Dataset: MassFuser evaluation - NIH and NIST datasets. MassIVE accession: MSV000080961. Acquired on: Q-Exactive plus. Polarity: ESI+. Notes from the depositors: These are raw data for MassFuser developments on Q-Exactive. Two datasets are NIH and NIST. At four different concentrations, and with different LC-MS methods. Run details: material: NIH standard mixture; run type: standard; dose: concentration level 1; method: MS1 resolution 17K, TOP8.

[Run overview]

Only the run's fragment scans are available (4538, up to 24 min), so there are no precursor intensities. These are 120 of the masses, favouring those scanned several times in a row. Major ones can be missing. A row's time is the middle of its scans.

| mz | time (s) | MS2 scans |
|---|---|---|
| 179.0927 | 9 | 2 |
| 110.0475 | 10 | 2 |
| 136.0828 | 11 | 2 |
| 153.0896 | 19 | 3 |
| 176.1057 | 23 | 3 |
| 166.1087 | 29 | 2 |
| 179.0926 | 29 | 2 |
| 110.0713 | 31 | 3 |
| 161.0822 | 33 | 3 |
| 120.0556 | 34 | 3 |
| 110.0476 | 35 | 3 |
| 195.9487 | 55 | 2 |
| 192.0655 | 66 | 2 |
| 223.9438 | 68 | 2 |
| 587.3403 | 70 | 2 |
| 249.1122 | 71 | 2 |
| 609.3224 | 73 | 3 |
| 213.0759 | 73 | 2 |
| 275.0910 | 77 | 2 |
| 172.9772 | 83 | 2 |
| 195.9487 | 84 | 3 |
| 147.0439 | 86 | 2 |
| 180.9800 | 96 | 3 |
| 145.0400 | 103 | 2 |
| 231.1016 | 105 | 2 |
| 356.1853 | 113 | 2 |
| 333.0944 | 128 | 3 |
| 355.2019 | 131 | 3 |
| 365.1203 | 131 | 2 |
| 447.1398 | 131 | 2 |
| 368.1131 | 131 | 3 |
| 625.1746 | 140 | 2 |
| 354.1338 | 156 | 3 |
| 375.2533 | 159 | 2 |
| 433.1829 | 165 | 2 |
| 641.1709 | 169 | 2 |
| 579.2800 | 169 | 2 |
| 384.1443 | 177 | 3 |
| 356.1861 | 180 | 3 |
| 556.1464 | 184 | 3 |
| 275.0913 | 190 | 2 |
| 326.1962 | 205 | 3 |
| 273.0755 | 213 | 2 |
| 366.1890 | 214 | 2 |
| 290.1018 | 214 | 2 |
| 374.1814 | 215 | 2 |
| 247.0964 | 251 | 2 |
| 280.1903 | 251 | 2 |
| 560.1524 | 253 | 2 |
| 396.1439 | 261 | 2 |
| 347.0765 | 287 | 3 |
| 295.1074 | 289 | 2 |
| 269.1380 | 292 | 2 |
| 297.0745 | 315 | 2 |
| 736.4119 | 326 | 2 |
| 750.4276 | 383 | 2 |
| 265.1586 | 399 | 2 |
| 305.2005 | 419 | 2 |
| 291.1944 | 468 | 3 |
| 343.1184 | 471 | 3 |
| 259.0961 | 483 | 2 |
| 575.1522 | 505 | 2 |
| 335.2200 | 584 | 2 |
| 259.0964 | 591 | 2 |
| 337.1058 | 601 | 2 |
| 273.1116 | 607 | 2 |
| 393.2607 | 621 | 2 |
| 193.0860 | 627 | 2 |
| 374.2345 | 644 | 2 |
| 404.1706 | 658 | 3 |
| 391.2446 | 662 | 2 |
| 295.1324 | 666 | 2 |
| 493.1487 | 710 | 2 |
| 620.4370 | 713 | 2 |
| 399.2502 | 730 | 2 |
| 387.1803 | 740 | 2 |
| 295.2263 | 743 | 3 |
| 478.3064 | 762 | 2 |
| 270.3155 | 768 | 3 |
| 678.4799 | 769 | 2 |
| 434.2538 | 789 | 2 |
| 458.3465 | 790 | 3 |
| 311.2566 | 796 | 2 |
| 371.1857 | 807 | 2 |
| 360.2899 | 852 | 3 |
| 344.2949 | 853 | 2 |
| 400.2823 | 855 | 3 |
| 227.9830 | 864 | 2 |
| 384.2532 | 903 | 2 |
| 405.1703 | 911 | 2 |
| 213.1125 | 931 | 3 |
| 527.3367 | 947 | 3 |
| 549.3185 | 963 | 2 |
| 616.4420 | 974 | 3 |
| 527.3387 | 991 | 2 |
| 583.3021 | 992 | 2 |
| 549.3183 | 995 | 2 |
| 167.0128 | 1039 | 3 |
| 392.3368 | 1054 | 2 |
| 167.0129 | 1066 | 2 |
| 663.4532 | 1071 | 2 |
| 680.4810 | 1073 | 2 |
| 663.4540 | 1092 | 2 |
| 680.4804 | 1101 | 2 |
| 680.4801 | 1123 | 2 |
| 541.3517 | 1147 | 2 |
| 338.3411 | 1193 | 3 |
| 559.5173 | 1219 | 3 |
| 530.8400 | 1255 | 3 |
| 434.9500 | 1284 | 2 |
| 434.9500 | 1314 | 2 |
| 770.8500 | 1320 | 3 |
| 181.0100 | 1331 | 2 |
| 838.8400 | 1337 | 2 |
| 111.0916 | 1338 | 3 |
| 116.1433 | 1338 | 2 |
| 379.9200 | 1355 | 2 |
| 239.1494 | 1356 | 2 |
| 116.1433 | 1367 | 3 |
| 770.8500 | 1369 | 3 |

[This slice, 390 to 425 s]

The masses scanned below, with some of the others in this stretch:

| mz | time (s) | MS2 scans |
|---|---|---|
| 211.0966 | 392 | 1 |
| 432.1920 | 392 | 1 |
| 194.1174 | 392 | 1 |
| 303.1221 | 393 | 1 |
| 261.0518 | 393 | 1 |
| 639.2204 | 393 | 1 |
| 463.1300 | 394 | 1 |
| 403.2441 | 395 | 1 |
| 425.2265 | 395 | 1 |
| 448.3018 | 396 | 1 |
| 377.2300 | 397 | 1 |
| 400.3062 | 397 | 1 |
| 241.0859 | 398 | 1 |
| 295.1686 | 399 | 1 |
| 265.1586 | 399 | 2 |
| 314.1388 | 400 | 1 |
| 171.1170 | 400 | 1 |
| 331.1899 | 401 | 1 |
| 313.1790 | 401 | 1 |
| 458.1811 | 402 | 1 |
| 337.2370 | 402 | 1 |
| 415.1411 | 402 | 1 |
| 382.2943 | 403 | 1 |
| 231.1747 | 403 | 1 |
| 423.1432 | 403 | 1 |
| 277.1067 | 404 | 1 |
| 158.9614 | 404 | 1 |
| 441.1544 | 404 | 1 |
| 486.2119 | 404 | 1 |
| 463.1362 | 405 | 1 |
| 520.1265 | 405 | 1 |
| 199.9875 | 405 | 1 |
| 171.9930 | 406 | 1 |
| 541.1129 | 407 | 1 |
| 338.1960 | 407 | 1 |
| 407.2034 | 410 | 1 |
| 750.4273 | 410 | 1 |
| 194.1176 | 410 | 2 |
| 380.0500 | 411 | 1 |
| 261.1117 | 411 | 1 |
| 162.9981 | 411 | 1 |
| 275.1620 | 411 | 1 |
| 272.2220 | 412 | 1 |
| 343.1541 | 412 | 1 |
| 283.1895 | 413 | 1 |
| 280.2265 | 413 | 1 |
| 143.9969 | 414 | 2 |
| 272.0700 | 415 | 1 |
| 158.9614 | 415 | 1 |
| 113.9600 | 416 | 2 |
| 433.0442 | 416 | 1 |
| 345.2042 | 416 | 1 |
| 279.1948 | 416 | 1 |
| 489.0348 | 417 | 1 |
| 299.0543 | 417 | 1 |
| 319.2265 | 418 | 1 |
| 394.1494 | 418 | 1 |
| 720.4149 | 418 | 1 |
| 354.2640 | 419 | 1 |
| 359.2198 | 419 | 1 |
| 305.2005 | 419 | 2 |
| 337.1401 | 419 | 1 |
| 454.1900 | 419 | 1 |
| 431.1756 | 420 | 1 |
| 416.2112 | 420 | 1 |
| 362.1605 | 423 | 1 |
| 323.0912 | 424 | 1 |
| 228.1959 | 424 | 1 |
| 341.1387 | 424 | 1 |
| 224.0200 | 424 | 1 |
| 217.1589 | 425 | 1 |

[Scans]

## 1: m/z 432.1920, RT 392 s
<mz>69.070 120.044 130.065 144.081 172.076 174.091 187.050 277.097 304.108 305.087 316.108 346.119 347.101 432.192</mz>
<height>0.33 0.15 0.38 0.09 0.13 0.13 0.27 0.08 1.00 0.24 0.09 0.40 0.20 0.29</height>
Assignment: [M+H]+ of C25H25N3O4; best candidate, uncertain: Asterrelenin, C=CC(C)(C)C12CC3(O)C(=O)Nc4ccccc4C(=O)N3C1N(C(C)=O)c1ccccc12. (p = 0.63).
Peak assignments:
  m/z 69.070 C5H9+
  m/z 120.044 C7H6NO+
  m/z 130.065 C9H8N+
  m/z 144.081 C10H10N+
  m/z 172.076 C11H10NO+
  m/z 174.091 C11H12NO+
  m/z 187.050 C10H7N2O2+
  m/z 277.097 C17H13N2O2+
  m/z 304.108 C18H14N3O2+
  m/z 316.108 C19H14N3O2+
  m/z 346.119 C20H16N3O3+ (loss of C5H10O)
  m/z 432.192 C25H26N3O4+ precursor
Ranked candidates for C25H25N3O4 [M+H]+:
  Asterrelenin, C=CC(C)(C)C12CC3(O)C(=O)Nc4ccccc4C(=O)N3C1N(C(C)=O)c1ccccc12: 63%
  LL-S490beta, C=CC(C)(C)C12CC3C(=O)Nc4ccccc4C(=O)N3C1N(OC(C)=O)c1ccccc12: 3%
  none of these: 34%

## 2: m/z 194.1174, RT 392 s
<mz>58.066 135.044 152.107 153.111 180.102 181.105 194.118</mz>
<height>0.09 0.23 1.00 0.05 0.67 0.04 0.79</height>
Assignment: Best ion formula, uncertain: C11H16NO2+. (p = 0.74).
Peak assignments:
  m/z 58.066 C3H8N+
  m/z 135.044 C8H7O2+ (loss of C3H9N)
  m/z 152.107 C9H14NO+ (loss of C2H2O)
  m/z 180.102 C10H14NO2+ (loss of CH2)
  m/z 194.118 C11H16NO2+ precursor

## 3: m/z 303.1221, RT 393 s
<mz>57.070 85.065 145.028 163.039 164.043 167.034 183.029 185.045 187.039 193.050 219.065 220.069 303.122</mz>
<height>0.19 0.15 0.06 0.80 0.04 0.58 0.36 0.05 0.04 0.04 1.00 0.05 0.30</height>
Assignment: Formula candidates: C17H19O5+ 0.83. Under C17H19O5+: peaks explained: 219.065 C12H11O4+, 193.050 C10H9O4+, 187.039 C11H7O3+, 185.045 C8H9O5+, 183.029 C8H7O5+, 167.034 C8H7O4+, 163.039 C9H7O3+, 145.028 C9H5O2+, 85.065 C5H9O+, 57.070 C4H9+. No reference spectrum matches.

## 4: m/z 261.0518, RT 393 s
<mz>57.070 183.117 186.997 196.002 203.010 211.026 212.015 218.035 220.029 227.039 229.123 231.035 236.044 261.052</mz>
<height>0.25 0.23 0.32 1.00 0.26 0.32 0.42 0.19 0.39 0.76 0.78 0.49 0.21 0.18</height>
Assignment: By mass alone: 57.070 C4H9+. No formula scored well. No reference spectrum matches.

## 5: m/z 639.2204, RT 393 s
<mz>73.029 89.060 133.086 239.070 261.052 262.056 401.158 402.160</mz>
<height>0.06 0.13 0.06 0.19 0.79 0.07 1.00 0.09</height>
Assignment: By mass alone: 89.060 C4H9O2+, 73.029 C3H5O2+. No formula scored well. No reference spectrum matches.

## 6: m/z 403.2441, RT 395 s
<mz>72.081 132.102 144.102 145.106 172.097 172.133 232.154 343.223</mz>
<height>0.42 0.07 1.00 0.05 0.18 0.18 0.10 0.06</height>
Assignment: Best ion formula, uncertain: C19H35N2O7+. (p = 0.60).
Peak assignments:
  m/z 72.081 C4H10N+
  m/z 132.102 C6H14NO2+
  m/z 144.102 C7H14NO2+
  m/z 172.097 C8H14NO3+
  m/z 172.133 C9H18NO2+
  m/z 232.154 C11H22NO4+
  m/z 343.223 C17H31N2O5+ (loss of C2H4O2)

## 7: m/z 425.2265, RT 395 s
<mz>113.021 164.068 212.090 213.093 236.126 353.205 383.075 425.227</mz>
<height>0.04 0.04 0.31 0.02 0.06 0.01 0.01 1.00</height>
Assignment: C19H34N2NaO7+; most likely C19H34N2O7 as [M+Na]+. No structure assigned. Another ion of the same compound would help confirm this. (p = 0.80).
Peak assignments:
  m/z 113.021 C3H6NaO3+
  m/z 164.068 C7H11NNaO2+
  m/z 212.090 C8H15NNaO4+
  m/z 236.126 C11H19NNaO3+
  m/z 353.205 C16H30N2NaO5+ (loss of C3H4O2)
  m/z 425.227 C19H34N2NaO7+ precursor

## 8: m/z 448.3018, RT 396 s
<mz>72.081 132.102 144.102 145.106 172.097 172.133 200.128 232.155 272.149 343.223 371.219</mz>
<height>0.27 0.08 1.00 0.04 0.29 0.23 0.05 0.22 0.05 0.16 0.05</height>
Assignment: By mass alone: 172.133 C9H18NO2+, 172.097 C8H14NO3+, 144.102 C7H14NO2+, 132.102 C6H14NO2+, 72.081 C4H10N+. Formula candidates: C21H42N3O7+ 0.26. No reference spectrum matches.

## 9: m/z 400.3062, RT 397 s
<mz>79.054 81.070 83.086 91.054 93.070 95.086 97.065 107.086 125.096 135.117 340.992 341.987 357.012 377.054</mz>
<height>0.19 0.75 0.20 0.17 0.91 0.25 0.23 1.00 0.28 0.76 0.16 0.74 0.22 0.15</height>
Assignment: C22H42NO5+; most likely C22H38O5 as [M+NH4]+. No structure assigned. A better scan would help confirm this. (p = 0.79).
Peak assignments:
  m/z 79.054 C6H7+
  m/z 81.070 C6H9+
  m/z 83.086 C6H11+
  m/z 91.054 C7H7+
  m/z 93.070 C7H9+
  m/z 95.086 C7H11+
  m/z 97.065 C6H9O+
  m/z 107.086 C8H11+
  m/z 125.096 C8H13O+
  m/z 135.117 C10H15+

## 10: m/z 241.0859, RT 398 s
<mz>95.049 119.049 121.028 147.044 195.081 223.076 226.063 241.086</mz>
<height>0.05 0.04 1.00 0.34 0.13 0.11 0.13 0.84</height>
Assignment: Tentatively 4'-Hydroxyflavanone, O=C1CC(c2ccc(O)cc2)Oc2ccccc21 or a related isomer (C15H12O3, [M+H]+). (p = 0.67).
Peak assignments:
  m/z 95.049 C6H7O+
  m/z 119.049 C8H7O+
  m/z 121.028 C7H5O2+
  m/z 147.044 C9H7O2+ (loss of C6H6O)
  m/z 195.081 C14H11O+ (loss of CH2O2)
  m/z 223.076 C15H11O2+ (loss of H2O)
  m/z 226.063 C14H10O3+•
  m/z 241.086 C15H13O3+ precursor
Ranked candidates for C15H12O3 [M+H]+:
  4'-Hydroxyflavanone, O=C1CC(c2ccc(O)cc2)Oc2ccccc21: 11%
  2',4-Dihydroxychalcone, O=C(C=Cc1ccc(O)cc1)c1ccccc1O: 7%
  2-(3-hydroxyphenyl)-2,3-dihydro-4H-chromen-4-one, O=C1CC(c2cccc(O)c2)Oc2ccccc21: 6%
  2,2'-Dihydroxychalcone, O=C(C=Cc1ccccc1O)c1ccccc1O: 4%
  3,2'-Dihydroxychalcone, O=C(C=Cc1cccc(O)c1)c1ccccc1O: 3%
  none of these: 69%

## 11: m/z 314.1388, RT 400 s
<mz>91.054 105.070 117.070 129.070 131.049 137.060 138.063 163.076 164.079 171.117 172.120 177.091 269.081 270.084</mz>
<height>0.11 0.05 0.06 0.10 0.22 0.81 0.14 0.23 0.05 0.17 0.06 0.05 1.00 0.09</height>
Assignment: Best ion formula, uncertain: C18H20NO4+. (p = 0.69).
Peak assignments:
  m/z 91.054 C7H7+
  m/z 105.070 C8H9+
  m/z 117.070 C9H9+
  m/z 129.070 C10H9+
  m/z 131.049 C9H7O+
  m/z 137.060 C8H9O2+
  m/z 163.076 C10H11O2+
  m/z 171.117 C13H15+
  m/z 177.091 C11H13O2+
  m/z 269.081 C16H13O4+ (loss of C2H7N)

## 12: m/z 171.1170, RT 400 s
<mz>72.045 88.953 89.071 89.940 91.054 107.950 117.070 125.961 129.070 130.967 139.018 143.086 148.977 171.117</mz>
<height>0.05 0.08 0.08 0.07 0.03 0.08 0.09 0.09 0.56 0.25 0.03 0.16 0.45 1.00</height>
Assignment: Best ion formula, uncertain: C13H15+. The call may need more than this one scan.

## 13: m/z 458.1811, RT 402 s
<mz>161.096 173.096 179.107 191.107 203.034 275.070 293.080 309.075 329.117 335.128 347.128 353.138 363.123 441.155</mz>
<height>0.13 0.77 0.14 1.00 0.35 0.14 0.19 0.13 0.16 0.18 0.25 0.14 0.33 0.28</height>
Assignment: Butyrolactone III, C24H24O8, [M+NH4]+, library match (level 2). SMILES c1c(CC2(C(=O)OC)OC(=O)C(O)=C2c2ccc(O)cc2)ccc(O)c1CC1OC1(C)C.
Peak assignments:
  m/z 161.096 C11H13O+
  m/z 173.096 C12H13O+
  m/z 179.107 C11H15O2+
  m/z 191.107 C12H15O2+
  m/z 203.034 C11H7O4+
  m/z 293.080 C18H13O4+
  m/z 309.075 C18H13O5+
  m/z 329.117 C22H17O3+
  m/z 335.128 C21H19O4+
  m/z 347.128 C22H19O4+
  m/z 353.138 C21H21O5+
  m/z 363.123 C22H19O5+
  m/z 441.155 C24H25O8+ (loss of NH3)

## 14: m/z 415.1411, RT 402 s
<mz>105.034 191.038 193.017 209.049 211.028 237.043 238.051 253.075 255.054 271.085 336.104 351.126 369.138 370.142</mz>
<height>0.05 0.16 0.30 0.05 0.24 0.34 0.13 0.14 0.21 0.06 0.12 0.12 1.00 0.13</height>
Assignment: Mass differences fit CH2O2 + H2O to 351.126. Formula candidates: C22H24ClN2O4+ 0.46. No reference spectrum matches.

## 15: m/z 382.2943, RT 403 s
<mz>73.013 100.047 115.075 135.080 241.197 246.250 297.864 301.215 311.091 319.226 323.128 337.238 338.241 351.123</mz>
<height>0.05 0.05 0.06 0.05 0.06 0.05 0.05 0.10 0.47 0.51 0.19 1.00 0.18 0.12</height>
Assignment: Best ion formula, uncertain: C22H40NO4+. (p = 0.88).
Peak assignments:
  m/z 115.075 C6H11O2+
  m/z 135.080 C9H11O+
  m/z 301.215 C20H29O2+
  m/z 319.226 C20H31O3+
  m/z 337.238 C20H33O4+ (loss of C2H7N)

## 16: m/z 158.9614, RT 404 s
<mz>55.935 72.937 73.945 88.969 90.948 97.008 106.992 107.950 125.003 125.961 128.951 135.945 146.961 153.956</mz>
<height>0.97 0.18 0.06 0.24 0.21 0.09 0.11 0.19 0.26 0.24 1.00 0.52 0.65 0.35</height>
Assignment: Likely salt cluster ion. (p = 0.80)

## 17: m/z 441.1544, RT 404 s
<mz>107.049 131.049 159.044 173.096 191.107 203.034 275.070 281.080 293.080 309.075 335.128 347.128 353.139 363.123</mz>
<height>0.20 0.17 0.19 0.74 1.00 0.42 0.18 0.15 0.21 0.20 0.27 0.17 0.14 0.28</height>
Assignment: Appears at about the same time as scan 13, and the two masses fit one molecule, C24H24O8, as [M+NH4]+ there and [M+H]+ here. Without that clue: Probably not a sample metabolite as such: calcium adduct ion, CaC16H30N2O8Na+. (p = 0.59)

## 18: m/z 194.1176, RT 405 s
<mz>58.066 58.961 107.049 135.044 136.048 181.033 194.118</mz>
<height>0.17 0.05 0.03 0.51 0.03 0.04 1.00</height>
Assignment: [M]+ of C11H16NO2; best candidate, uncertain: (4-carboxyphenyl)methyl-trimethylazanium, C[N+](C)(C)Cc1ccc(C(=O)O)cc1. (p = 0.56).
Peak assignments:
  m/z 58.066 C3H8N+
  m/z 107.049 C7H7O+ (loss of C4H9NO)
  m/z 135.044 C8H7O2+ (loss of C3H9N)
  m/z 194.118 C11H16NO2+ precursor
Ranked candidates for C11H16NO2 [M]+:
  (4-carboxyphenyl)methyl-trimethylazanium, C[N+](C)(C)Cc1ccc(C(=O)O)cc1: 56%
  (3-carboxyphenyl)methyl-trimethylazanium, C[N+](C)(C)Cc1cccc(C(=O)O)c1: 6%
  none of these: 38%

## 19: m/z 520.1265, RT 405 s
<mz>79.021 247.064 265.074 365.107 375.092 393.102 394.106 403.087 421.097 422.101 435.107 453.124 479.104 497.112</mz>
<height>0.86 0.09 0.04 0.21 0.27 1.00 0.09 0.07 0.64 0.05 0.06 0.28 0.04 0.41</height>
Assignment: Formula candidates: C24H26NO10S+ 0.57. Under C24H26NO10S+: assigned product ions: 435.107 C24H19O8+, 421.097 C20H21O8S+, 403.087 C20H19O7S+, 393.102 C19H21O7S+, 375.092 C19H19O6S+, 365.107 C18H21O6S+, 265.074 C10H17O6S+, 247.064 C10H15O5S+, 79.021 C2H7OS+. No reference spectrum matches.

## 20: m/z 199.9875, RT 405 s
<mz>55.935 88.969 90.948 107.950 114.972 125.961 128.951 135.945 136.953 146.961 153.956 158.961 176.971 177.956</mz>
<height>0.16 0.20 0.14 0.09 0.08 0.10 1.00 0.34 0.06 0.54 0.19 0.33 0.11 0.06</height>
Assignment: Likely inorganic or metal-containing ion. (p = 0.80)

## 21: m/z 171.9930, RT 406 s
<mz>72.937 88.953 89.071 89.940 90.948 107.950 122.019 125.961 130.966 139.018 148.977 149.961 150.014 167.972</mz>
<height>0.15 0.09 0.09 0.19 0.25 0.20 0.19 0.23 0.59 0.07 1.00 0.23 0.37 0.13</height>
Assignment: Likely inorganic or metal-containing ion. (p = 0.80)

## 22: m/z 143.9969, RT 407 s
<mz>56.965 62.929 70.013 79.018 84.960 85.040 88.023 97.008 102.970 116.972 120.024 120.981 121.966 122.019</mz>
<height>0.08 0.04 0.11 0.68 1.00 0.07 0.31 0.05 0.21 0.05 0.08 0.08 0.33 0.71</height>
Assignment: By mass alone: 79.018 C5H3O+. No formula scored well. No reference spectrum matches.

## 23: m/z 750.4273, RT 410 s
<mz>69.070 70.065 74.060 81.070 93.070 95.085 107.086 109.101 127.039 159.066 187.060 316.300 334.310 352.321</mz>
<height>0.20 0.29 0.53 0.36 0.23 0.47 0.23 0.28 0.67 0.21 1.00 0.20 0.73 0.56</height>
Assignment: Best ion formula, uncertain: C36H64NO15+. (p = 0.70).
Peak assignments:
  m/z 69.070 C5H9+
  m/z 70.065 C4H8N+
  m/z 74.060 C3H8NO+
  m/z 81.070 C6H9+
  m/z 93.070 C7H9+
  m/z 95.085 C7H11+
  m/z 107.086 C8H11+
  m/z 109.101 C8H13+
  m/z 127.039 C6H7O3+
  m/z 159.066 C7H11O4+
  m/z 187.060 C8H11O5+
  m/z 316.300 C22H38N+
  m/z 334.310 C22H40NO+
  m/z 352.321 C22H42NO2+

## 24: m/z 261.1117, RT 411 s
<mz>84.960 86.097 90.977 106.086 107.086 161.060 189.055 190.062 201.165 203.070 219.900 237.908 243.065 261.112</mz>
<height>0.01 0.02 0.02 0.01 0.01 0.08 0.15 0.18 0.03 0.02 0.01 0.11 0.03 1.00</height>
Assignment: By mass alone: 107.086 C8H11+, 106.086 C4H12NO2+, 86.097 C5H12N+. No formula scored well. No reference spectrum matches.

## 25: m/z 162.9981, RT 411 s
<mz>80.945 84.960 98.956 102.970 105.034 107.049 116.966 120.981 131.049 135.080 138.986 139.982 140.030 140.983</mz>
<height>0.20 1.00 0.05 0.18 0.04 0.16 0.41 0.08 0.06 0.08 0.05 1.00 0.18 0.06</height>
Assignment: Likely inorganic or metal-containing ion. A better scan would help confirm this. (p = 0.78)

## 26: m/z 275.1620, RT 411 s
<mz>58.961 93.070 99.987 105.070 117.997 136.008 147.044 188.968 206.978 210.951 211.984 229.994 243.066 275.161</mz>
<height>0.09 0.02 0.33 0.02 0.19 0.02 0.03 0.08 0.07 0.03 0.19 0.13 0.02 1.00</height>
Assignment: By mass alone: 105.070 C8H9+, 93.070 C7H9+. No formula scored well. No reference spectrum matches.

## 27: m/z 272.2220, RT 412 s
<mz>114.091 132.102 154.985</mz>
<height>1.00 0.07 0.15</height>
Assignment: Best ion formula, uncertain: C15H30NO3+. The call may need more than this one scan. (p = 0.67).
Peak assignments:
  m/z 114.091 C6H12NO+
  m/z 132.102 C6H14NO2+

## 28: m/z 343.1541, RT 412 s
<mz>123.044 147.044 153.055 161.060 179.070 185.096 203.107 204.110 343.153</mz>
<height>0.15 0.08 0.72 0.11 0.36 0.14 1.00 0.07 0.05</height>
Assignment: The ion is C20H23O5+. (p = 1.00).
Peak assignments:
  m/z 123.044 C7H7O2+
  m/z 147.044 C9H7O2+
  m/z 153.055 C8H9O3+
  m/z 161.060 C10H9O2+
  m/z 179.070 C10H11O3+
  m/z 185.096 C13H13O+
  m/z 203.107 C13H15O2+
  m/z 343.153 C20H23O5+ precursor

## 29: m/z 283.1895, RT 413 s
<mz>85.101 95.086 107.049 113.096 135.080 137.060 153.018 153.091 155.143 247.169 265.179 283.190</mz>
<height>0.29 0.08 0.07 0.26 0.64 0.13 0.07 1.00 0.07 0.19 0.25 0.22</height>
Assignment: 8-hydroxy-2-[(1S)-1-hydroxyheptyl]-2,3,4,6,7,8-hexahydrochromen-5-one, C16H26O4, [M+H]+, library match (level 2). SMILES CCCCCCC(O)C1CCC2=C(O1)C(O)CCC2=O. Compound class: Benzopyrans.
Peak assignments:
  m/z 85.101 C6H13+
  m/z 95.086 C7H11+
  m/z 107.049 C7H7O+
  m/z 113.096 C7H13O+
  m/z 135.080 C9H11O+
  m/z 137.060 C8H9O2+
  m/z 153.091 C9H13O2+
  m/z 155.143 C10H19O+
  m/z 247.169 C16H23O2+ (loss of 2 H2O)
  m/z 265.179 C16H25O3+ (loss of H2O)
  m/z 283.190 C16H27O4+ precursor

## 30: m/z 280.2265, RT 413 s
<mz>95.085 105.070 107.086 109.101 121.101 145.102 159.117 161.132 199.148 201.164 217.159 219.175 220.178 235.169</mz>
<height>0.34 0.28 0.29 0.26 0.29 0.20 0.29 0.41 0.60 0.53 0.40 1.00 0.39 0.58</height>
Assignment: Mass differences fit C2H7N to 235.169. Formula candidates: C17H30NO2+ 0.66. Under C17H30NO2+: assigned ions: 235.169 C15H23O2+, 219.175 C15H23O+, 217.159 C15H21O+, 201.164 C15H21+, 199.148 C15H19+, 161.132 C12H17+, 145.102 C11H13+, 121.101 C9H13+, 109.101 C8H13+, 107.086 C8H11+, 105.070 C8H9+, 95.085 C7H11+. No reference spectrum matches. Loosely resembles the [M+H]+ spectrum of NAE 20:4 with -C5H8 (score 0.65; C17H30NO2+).

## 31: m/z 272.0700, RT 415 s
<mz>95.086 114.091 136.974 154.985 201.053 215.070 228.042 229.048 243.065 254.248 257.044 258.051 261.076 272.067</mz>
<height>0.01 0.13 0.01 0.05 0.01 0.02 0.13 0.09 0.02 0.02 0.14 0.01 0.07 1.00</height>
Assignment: By mass alone: 114.091 C6H12NO+, 95.086 C7H11+. No formula scored well. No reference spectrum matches.

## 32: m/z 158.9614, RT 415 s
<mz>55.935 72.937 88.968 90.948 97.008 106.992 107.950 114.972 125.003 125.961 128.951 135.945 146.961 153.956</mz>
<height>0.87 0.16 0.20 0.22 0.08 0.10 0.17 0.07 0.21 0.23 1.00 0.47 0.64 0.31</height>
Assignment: Likely salt cluster ion. (p = 0.80)

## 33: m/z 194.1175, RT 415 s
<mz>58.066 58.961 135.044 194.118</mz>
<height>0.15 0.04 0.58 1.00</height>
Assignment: [M]+ of C11H16NO2; best candidate, uncertain: (4-carboxyphenyl)methyl-trimethylazanium, C[N+](C)(C)Cc1ccc(C(=O)O)cc1. (p = 0.57).
Peak assignments:
  m/z 58.066 C3H8N+
  m/z 135.044 C8H7O2+ (loss of C3H9N)
  m/z 194.118 C11H16NO2+ precursor
Ranked candidates for C11H16NO2 [M]+:
  (4-carboxyphenyl)methyl-trimethylazanium, C[N+](C)(C)Cc1ccc(C(=O)O)cc1: 57%
  (3-carboxyphenyl)methyl-trimethylazanium, C[N+](C)(C)Cc1cccc(C(=O)O)c1: 6%
  none of these: 37%

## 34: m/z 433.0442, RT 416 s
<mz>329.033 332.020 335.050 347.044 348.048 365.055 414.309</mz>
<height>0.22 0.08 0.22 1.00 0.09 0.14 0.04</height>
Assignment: Mass differences fit C3H2O3 to 347.044. Formula candidates: C17H13N4O8S+ 0.16. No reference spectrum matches.

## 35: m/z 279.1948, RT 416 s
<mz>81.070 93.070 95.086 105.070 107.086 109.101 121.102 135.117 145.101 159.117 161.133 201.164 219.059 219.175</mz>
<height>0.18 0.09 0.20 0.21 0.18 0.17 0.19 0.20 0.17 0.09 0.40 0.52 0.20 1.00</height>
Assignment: The ion is C17H27O3+. (p = 0.98).
Peak assignments:
  m/z 81.070 C6H9+
  m/z 93.070 C7H9+
  m/z 95.086 C7H11+
  m/z 105.070 C8H9+
  m/z 107.086 C8H11+
  m/z 109.101 C8H13+
  m/z 121.102 C9H13+
  m/z 135.117 C10H15+
  m/z 145.101 C11H13+
  m/z 159.117 C12H15+
  m/z 161.133 C12H17+
  m/z 201.164 C15H21+ (loss of C2H6O3)
  m/z 219.175 C15H23O+ (loss of C2H4O2)

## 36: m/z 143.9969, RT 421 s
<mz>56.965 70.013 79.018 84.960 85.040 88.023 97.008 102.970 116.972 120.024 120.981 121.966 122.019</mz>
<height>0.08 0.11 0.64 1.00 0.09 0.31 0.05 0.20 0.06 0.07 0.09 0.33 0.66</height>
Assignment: By mass alone: 79.018 C5H3O+. No formula scored well. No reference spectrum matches.

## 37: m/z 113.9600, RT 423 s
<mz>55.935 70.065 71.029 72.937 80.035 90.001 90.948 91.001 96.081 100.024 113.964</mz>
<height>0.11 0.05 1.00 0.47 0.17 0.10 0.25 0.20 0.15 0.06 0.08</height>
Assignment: No formula scored well. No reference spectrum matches.

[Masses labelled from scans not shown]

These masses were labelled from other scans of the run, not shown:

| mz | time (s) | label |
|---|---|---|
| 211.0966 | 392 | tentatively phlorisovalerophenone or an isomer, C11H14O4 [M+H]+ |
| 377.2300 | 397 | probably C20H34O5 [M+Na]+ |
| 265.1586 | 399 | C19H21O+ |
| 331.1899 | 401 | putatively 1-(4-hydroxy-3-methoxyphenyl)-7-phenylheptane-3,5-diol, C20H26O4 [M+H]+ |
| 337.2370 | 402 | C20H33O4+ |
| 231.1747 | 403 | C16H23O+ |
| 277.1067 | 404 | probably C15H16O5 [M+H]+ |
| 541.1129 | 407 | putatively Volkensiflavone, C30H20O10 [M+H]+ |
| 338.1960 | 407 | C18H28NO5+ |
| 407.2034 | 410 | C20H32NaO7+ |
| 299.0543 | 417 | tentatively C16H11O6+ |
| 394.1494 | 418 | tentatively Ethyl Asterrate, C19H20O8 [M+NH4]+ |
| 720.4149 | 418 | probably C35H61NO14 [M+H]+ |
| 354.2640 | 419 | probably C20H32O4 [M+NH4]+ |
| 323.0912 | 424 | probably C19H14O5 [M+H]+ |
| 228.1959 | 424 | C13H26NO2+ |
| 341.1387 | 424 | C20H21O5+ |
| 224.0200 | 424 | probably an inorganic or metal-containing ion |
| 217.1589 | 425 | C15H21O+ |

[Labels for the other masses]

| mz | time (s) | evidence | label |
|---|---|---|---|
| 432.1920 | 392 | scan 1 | tentatively Asterrelenin, C25H25N3O4 [M+H]+ |
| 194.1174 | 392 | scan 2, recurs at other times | tentatively C11H16NO2+ (perhaps background, or a peak's tail) |
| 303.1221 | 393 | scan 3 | no label |
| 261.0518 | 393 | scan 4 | no label |
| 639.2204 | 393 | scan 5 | no label |
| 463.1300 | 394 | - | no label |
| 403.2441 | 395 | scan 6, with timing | probably [M+H]+ of the molecule that gives 425.2265 (C19H34N2O7) |
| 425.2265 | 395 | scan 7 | probably C19H34N2O7 [M+Na]+ |
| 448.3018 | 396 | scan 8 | no label |
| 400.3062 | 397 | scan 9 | probably C22H38O5 [M+NH4]+ |
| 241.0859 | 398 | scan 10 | tentatively 4'-Hydroxyflavanone or an isomer, C15H12O3 [M+H]+ |
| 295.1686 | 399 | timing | probably [M+H-2H2O]+ of the molecule that gives 331.1899 (C20H26O4) |
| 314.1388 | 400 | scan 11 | tentatively C18H20NO4+ |
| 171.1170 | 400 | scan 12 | tentatively C13H15+ |
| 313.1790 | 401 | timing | probably [M+H-H2O]+ of the molecule that gives 331.1899 (C20H26O4) |
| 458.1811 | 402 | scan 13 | putatively Butyrolactone III, C24H24O8 [M+NH4]+ |
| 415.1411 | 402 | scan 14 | no label |
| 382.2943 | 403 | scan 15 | tentatively C22H40NO4+ |
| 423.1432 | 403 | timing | probably [M+H-H2O]+ of the molecule that gives 458.1811 (putatively Butyrolactone III) |
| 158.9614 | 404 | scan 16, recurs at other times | probably a salt cluster ion (perhaps background, or a peak's tail) |
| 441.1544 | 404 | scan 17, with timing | probably [M+H]+ of the molecule that gives 458.1811 (putatively Butyrolactone III) |
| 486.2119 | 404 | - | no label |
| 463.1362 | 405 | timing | probably [M+Na]+ of the molecule that gives 458.1811 (putatively Butyrolactone III) |
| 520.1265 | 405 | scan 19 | no label |
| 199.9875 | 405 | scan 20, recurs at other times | probably an inorganic or metal-containing ion (perhaps background, or a peak's tail) |
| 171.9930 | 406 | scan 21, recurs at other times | probably an inorganic or metal-containing ion (perhaps background, or a peak's tail) |
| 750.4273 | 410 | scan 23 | tentatively C36H64NO15+ |
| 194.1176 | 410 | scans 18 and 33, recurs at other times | tentatively (4-carboxyphenyl)methyl-trimethylazanium, C11H16NO2 [M]+, usually a lab contaminant (perhaps background, or a peak's tail) |
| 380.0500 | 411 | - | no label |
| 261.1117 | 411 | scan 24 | no label |
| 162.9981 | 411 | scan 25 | probably an inorganic or metal-containing ion |
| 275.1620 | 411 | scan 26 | no label |
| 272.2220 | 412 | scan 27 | tentatively C15H30NO3+ |
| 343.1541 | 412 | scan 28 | C20H23O5+ |
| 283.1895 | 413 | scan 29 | putatively 8-hydroxy-2-[(1S)-1-hydroxyheptyl]-2,3,4,6,7,8-hexahydrochromen-5-one, C16H26O4 [M+H]+ |
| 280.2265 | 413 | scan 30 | no label |
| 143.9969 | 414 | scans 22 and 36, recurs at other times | no label (perhaps background, or a peak's tail) |
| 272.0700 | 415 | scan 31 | no label |
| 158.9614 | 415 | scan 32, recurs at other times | probably a salt cluster ion (perhaps background, or a peak's tail) |
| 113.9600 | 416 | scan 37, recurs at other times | no label (perhaps background, or a peak's tail) |
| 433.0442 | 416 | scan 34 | no label |
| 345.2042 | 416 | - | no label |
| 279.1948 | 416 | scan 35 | C17H27O3+ |
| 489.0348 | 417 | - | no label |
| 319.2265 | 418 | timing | probably [M+H-H2O]+ of the molecule that gives 354.2640 (C20H32O4) |
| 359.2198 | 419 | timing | probably [M+Na]+ of the molecule that gives 354.2640 (C20H32O4) |
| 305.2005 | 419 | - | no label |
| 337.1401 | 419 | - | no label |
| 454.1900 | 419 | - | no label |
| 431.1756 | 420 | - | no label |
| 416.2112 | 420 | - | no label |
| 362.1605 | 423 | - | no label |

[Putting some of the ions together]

- At 395 s, 2 masses probably come from one molecule, C19H34N2O7: 425.2265 [M+Na]+ and 403.2441 [M+H]+.
- At 401 s, 3 masses probably come from one molecule, putatively 1-(4-hydroxy-3-methoxyphenyl)-7-phenylheptane-3,5-diol (C20H26O4): 331.1899 [M+H]+, 313.1790 [M+H-H2O]+ and 295.1686 [M+H-2H2O]+.
- At 402 s, 4 masses probably come from one molecule, putatively Butyrolactone III (C24H24O8): 458.1811 [M+NH4]+, 441.1544 [M+H]+, 463.1362 [M+Na]+ and 423.1432 [M+H-H2O]+.
- At 419 s, 3 masses probably come from one molecule, C20H32O4: 354.2640 [M+NH4]+, 359.2198 [M+Na]+ and 319.2265 [M+H-H2O]+.